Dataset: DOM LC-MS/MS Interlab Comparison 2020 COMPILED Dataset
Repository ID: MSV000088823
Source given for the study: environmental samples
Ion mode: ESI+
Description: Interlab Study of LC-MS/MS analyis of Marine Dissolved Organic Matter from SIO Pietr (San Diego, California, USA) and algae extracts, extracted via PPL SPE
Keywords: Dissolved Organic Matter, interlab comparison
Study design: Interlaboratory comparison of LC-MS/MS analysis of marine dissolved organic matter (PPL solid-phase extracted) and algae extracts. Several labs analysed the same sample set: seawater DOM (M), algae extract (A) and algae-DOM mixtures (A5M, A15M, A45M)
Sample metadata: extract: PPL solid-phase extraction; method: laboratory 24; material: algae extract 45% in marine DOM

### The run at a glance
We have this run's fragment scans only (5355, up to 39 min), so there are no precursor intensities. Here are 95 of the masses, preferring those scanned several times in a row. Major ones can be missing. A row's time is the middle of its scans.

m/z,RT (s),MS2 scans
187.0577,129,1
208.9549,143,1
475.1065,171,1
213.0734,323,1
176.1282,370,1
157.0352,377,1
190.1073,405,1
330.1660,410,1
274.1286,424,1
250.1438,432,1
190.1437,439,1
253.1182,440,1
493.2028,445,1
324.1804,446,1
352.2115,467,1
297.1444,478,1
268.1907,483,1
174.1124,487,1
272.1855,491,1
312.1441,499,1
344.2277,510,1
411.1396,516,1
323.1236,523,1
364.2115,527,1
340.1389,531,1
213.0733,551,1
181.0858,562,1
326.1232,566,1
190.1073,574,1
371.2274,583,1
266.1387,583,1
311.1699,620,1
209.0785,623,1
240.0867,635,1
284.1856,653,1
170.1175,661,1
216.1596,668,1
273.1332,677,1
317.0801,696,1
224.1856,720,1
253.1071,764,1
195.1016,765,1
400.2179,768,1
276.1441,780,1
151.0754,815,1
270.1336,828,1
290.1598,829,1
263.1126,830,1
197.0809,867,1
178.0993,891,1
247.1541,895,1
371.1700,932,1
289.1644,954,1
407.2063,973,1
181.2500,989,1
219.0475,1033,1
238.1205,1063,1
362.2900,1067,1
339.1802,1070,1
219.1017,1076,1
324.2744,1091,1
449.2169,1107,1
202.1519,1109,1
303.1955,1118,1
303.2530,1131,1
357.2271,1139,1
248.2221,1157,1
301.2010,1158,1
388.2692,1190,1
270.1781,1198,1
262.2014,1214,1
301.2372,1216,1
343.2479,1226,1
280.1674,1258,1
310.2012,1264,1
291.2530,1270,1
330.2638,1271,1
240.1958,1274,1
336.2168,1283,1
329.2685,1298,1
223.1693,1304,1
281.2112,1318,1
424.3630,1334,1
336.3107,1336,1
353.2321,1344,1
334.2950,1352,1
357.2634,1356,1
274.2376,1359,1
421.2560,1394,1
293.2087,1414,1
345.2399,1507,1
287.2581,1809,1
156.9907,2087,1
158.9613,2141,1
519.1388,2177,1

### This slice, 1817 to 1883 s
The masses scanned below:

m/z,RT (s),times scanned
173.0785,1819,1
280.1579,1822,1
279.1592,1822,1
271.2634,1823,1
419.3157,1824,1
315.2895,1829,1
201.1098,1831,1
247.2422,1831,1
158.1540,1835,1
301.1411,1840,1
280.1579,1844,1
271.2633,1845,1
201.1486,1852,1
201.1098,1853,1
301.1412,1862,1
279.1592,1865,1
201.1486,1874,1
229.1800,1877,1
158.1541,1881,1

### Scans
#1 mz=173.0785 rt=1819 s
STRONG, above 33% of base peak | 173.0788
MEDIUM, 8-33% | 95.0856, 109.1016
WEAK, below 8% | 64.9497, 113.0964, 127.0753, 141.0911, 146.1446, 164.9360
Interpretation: Tentative composition C6H14NaO4+. This spectrum alone may not be enough to confirm it.

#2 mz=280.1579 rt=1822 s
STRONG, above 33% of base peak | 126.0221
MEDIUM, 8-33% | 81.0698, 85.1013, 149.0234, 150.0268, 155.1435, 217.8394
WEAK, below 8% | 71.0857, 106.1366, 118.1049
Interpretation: Likely formula C12H25NO4S ([M+H]+, ion C12H26NO4S+). Class: Fatty Acyls.
Peak assignments: m/z 155.1435 C10H19O+ | m/z 126.0221 C2H8NO3S+ | m/z 85.1013 C6H13+ | m/z 81.0698 C6H9+ | m/z 71.0857 C5H11+
Ranked candidates for C12H25NO4S [M+H]+: Tau-C10:0, CCCCCCCCCC(=O)NCCS(=O)(=O)O: 10% | none of these: 90%

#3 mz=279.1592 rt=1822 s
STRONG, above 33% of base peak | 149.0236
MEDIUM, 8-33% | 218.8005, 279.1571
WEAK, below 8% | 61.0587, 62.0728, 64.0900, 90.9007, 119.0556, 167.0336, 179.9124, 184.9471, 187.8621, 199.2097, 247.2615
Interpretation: Likely formula C16H22O4 ([M+H]+, ion C16H23O4+). Class: Benzene and substituted derivatives.
Peak assignments: m/z 279.1571 C16H23O4+ (precursor) | m/z 167.0336 C8H7O4+ | m/z 149.0236 C8H5O3+
Ranked candidates for C16H22O4 [M+H]+: Diisobutyl phthalate, CC(C)COC(=O)c1ccccc1C(=O)OCC(C)C: 11% | Dibutyl phthalate, CCCCOC(=O)c1ccccc1C(=O)OCCCC: 6% | Octyl hydrogen phthalate, CCCCCCCCOC(=O)c1ccccc1C(=O)O: 6% | 2-Methyl butyl propyl phthalate, CCCOC(=O)c1ccccc1C(=O)OCC(C)CC: 5% | none of these: 72%

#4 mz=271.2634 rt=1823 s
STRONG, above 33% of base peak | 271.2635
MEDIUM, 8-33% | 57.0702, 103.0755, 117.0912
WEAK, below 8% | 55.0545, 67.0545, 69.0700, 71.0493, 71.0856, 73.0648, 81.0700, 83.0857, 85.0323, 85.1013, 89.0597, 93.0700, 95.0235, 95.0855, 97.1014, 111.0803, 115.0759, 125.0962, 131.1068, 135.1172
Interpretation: Likely formula C17H34O2 ([M+H]+, ion C17H35O2+). Class: Fatty Acyls.
Peak assignments: m/z 271.2635 C17H35O2+ (precursor) | m/z 135.1172 C10H15+ | m/z 131.1068 C7H15O2+ | m/z 125.0962 C8H13O+ | m/z 117.0912 C6H13O2+ | m/z 115.0759 C6H11O2+ | m/z 111.0803 C7H11O+ | m/z 103.0755 C5H11O2+ | m/z 97.1014 C7H13+ | m/z 95.0855 C7H11+ | m/z 93.0700 C7H9+ | m/z 85.1013 C6H13+ | m/z 83.0857 C6H11+ | m/z 81.0700 C6H9+ | m/z 73.0648 C4H9O+ | m/z 71.0856 C5H11+ | m/z 71.0493 C4H7O+ | m/z 69.0700 C5H9+ | m/z 67.0545 C5H7+ | m/z 57.0702 C4H9+ | m/z 55.0545 C4H7+
Ranked candidates for C17H34O2 [M+H]+: Methyl hexadecanoate, CCCCCCCCCCCCCCCC(=O)OC: 38% | none of these: 62%

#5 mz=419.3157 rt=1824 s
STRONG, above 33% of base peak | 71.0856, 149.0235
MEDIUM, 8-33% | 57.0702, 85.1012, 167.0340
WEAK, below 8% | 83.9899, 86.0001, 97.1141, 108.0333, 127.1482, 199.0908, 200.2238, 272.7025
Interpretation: Tentative formulas, best first: C26H43O4+, score 0.90. Under C26H43O4+: assigned product ions: 167.0340 C8H7O4+, 149.0235 C8H5O3+, 127.1482 C9H19+, 85.1012 C6H13+, 71.0856 C5H11+, 57.0702 C4H9+. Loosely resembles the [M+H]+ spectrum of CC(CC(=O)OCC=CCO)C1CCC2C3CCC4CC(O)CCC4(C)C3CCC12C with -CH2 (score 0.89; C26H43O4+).

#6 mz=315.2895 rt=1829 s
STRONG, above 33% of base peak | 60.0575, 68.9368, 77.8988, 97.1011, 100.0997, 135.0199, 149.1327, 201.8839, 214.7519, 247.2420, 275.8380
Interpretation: Likely formula C19H38O3 ([M+H]+, ion C19H39O3+).

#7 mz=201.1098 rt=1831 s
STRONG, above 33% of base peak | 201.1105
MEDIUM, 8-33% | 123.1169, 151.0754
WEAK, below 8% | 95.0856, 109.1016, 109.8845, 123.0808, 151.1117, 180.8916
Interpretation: No confident match or formula.

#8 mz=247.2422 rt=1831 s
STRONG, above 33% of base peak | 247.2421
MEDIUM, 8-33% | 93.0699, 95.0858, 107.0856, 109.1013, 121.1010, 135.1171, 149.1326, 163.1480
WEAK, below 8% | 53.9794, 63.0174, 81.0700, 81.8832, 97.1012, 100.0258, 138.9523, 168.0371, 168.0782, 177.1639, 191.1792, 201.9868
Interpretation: Composition C18H31+; not identified further.
Peak assignments: m/z 247.2421 C18H31+ (precursor) | m/z 191.1792 C14H23+ loss of C4H8 | m/z 177.1639 C13H21+ loss of C5H10 | m/z 163.1480 C12H19+ loss of C6H12 | m/z 149.1326 C11H17+ loss of C7H14 | m/z 135.1171 C10H15+ | m/z 121.1010 C9H13+ | m/z 109.1013 C8H13+ | m/z 107.0856 C8H11+ | m/z 97.1012 C7H13+ | m/z 95.0858 C7H11+ | m/z 93.0699 C7H9+ | m/z 81.0700 C6H9+

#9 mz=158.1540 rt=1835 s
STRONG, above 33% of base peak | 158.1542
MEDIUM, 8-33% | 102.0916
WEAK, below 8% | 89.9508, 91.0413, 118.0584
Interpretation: Likely formula C9H19NO ([M+H]+, ion C9H20NO+).
Peak assignments: m/z 158.1542 C9H20NO+ (precursor) | m/z 102.0916 C5H12NO+ loss of C4H8

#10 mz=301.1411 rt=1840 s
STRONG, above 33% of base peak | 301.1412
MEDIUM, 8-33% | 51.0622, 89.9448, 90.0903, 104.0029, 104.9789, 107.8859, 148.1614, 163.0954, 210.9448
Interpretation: Composition C16H22NaO4+; not identified further. This ion alone may not settle the call.

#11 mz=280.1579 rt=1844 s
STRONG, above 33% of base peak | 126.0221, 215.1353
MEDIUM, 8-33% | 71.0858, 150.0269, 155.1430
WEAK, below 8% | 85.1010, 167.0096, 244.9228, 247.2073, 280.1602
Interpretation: [M+H]+ of C12H25NO4S; a weak lead is Tau-C10:0, CCCCCCCCCC(=O)NCCS(=O)(=O)O or something close to it. Class: Fatty Acyls.
Peak assignments: m/z 280.1602 C12H26NO4S+ (precursor) | m/z 155.1430 C10H19O+ | m/z 126.0221 C2H8NO3S+ | m/z 85.1010 C6H13+ | m/z 71.0858 C5H11+
Ranked candidates for C12H25NO4S [M+H]+: Tau-C10:0, CCCCCCCCCC(=O)NCCS(=O)(=O)O: 20% | none of these: 80%

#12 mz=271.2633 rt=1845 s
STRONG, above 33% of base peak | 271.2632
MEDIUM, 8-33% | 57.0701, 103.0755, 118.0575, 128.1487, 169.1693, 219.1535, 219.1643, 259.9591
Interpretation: Likely formula C17H34O2 ([M+H]+, ion C17H35O2+).

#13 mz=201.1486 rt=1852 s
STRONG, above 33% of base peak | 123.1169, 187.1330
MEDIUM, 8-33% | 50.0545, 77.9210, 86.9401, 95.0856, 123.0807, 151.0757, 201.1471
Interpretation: Likely formula C11H20O3 ([M+H]+, ion C11H21O3+).
Peak assignments: m/z 201.1471 C11H21O3+ (precursor) | m/z 187.1330 C10H19O3+ loss of CH2 | m/z 123.1169 C9H15+ loss of C2H6O3 | m/z 123.0807 C8H11O+ | m/z 95.0856 C7H11+

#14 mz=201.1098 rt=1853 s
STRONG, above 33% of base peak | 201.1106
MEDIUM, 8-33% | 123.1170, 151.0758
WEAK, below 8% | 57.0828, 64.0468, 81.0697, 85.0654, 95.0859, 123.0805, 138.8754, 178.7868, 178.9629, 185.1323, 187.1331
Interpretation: Tentative composition C8H18NaO4+. This spectrum alone may not be enough to confirm it.

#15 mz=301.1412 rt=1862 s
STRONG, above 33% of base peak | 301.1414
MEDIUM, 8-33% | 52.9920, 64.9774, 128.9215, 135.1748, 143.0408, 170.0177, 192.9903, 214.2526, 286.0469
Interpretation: Composition C16H22NaO4+; not identified further. This ion alone may not settle the call.

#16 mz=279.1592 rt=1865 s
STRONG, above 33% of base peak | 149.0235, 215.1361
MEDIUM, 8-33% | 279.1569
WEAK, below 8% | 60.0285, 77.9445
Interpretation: Likely formula C16H22O4 ([M+H]+, ion C16H23O4+). Class: Benzene and substituted derivatives.
Peak assignments: m/z 279.1569 C16H23O4+ (precursor) | m/z 149.0235 C8H5O3+
Ranked candidates for C16H22O4 [M+H]+: Dibutyl phthalate, CCCCOC(=O)c1ccccc1C(=O)OCCCC: 26% | Octyl hydrogen phthalate, CCCCCCCCOC(=O)c1ccccc1C(=O)O: 4% | Diisobutyl phthalate, CC(C)COC(=O)c1ccccc1C(=O)OCC(C)C: 4% | none of these: 66%

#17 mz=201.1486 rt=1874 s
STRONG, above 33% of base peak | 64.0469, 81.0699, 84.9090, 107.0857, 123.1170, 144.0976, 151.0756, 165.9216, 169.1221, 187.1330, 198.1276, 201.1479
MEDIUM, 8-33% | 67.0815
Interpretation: Tentative composition C11H21O3+.
Peak assignments: m/z 201.1479 C11H21O3+ (precursor) | m/z 187.1330 C10H19O3+ loss of CH2 | m/z 169.1221 C10H17O2+ loss of CH4O | m/z 123.1170 C9H15+ loss of C2H6O3 | m/z 107.0857 C8H11+ | m/z 81.0699 C6H9+

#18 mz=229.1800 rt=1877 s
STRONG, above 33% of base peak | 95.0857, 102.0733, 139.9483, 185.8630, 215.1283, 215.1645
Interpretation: Tentative composition C13H25O3+.

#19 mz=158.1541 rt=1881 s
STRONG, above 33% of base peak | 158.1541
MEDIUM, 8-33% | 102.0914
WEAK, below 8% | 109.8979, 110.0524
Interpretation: Likely formula C9H19NO ([M+H]+, ion C9H20NO+).
Peak assignments: m/z 158.1541 C9H20NO+ (precursor) | m/z 102.0914 C5H12NO+ loss of C4H8

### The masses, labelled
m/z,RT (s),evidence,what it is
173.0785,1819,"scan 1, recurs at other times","tentatively C6H14NaO4+ (perhaps background, or a peak's tail)"
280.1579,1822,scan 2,probably C12H25NO4S [M+H]+
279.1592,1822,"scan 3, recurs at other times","probably C16H22O4 [M+H]+ (perhaps background, or a peak's tail)"
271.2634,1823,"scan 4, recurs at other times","probably C17H34O2 [M+H]+ (perhaps background, or a peak's tail)"
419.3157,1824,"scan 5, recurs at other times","not assigned (perhaps background, or a peak's tail)"
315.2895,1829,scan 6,probably C19H38O3 [M+H]+
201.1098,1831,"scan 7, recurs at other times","not assigned (perhaps background, or a peak's tail)"
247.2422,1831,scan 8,C18H31+
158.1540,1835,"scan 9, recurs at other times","probably C9H19NO [M+H]+ (perhaps background, or a peak's tail)"
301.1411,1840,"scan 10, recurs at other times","probably C16H22NaO4+ (perhaps background, or a peak's tail)"
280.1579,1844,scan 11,"tentatively Tau-C10:0 or an isomer, C12H25NO4S [M+H]+"
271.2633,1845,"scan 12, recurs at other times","probably C17H34O2 [M+H]+ (perhaps background, or a peak's tail)"
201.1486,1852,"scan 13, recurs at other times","probably C11H20O3 [M+H]+ (perhaps background, or a peak's tail)"
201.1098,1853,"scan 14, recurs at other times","tentatively C8H18NaO4+ (perhaps background, or a peak's tail)"
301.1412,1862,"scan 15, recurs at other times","probably C16H22NaO4+ (perhaps background, or a peak's tail)"
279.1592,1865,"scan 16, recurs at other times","probably C16H22O4 [M+H]+ (perhaps background, or a peak's tail)"
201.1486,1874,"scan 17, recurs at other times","tentatively C11H21O3+ (perhaps background, or a peak's tail)"
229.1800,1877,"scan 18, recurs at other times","tentatively C13H25O3+ (perhaps background, or a peak's tail)"
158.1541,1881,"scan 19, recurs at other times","probably C9H19NO [M+H]+ (perhaps background, or a peak's tail)"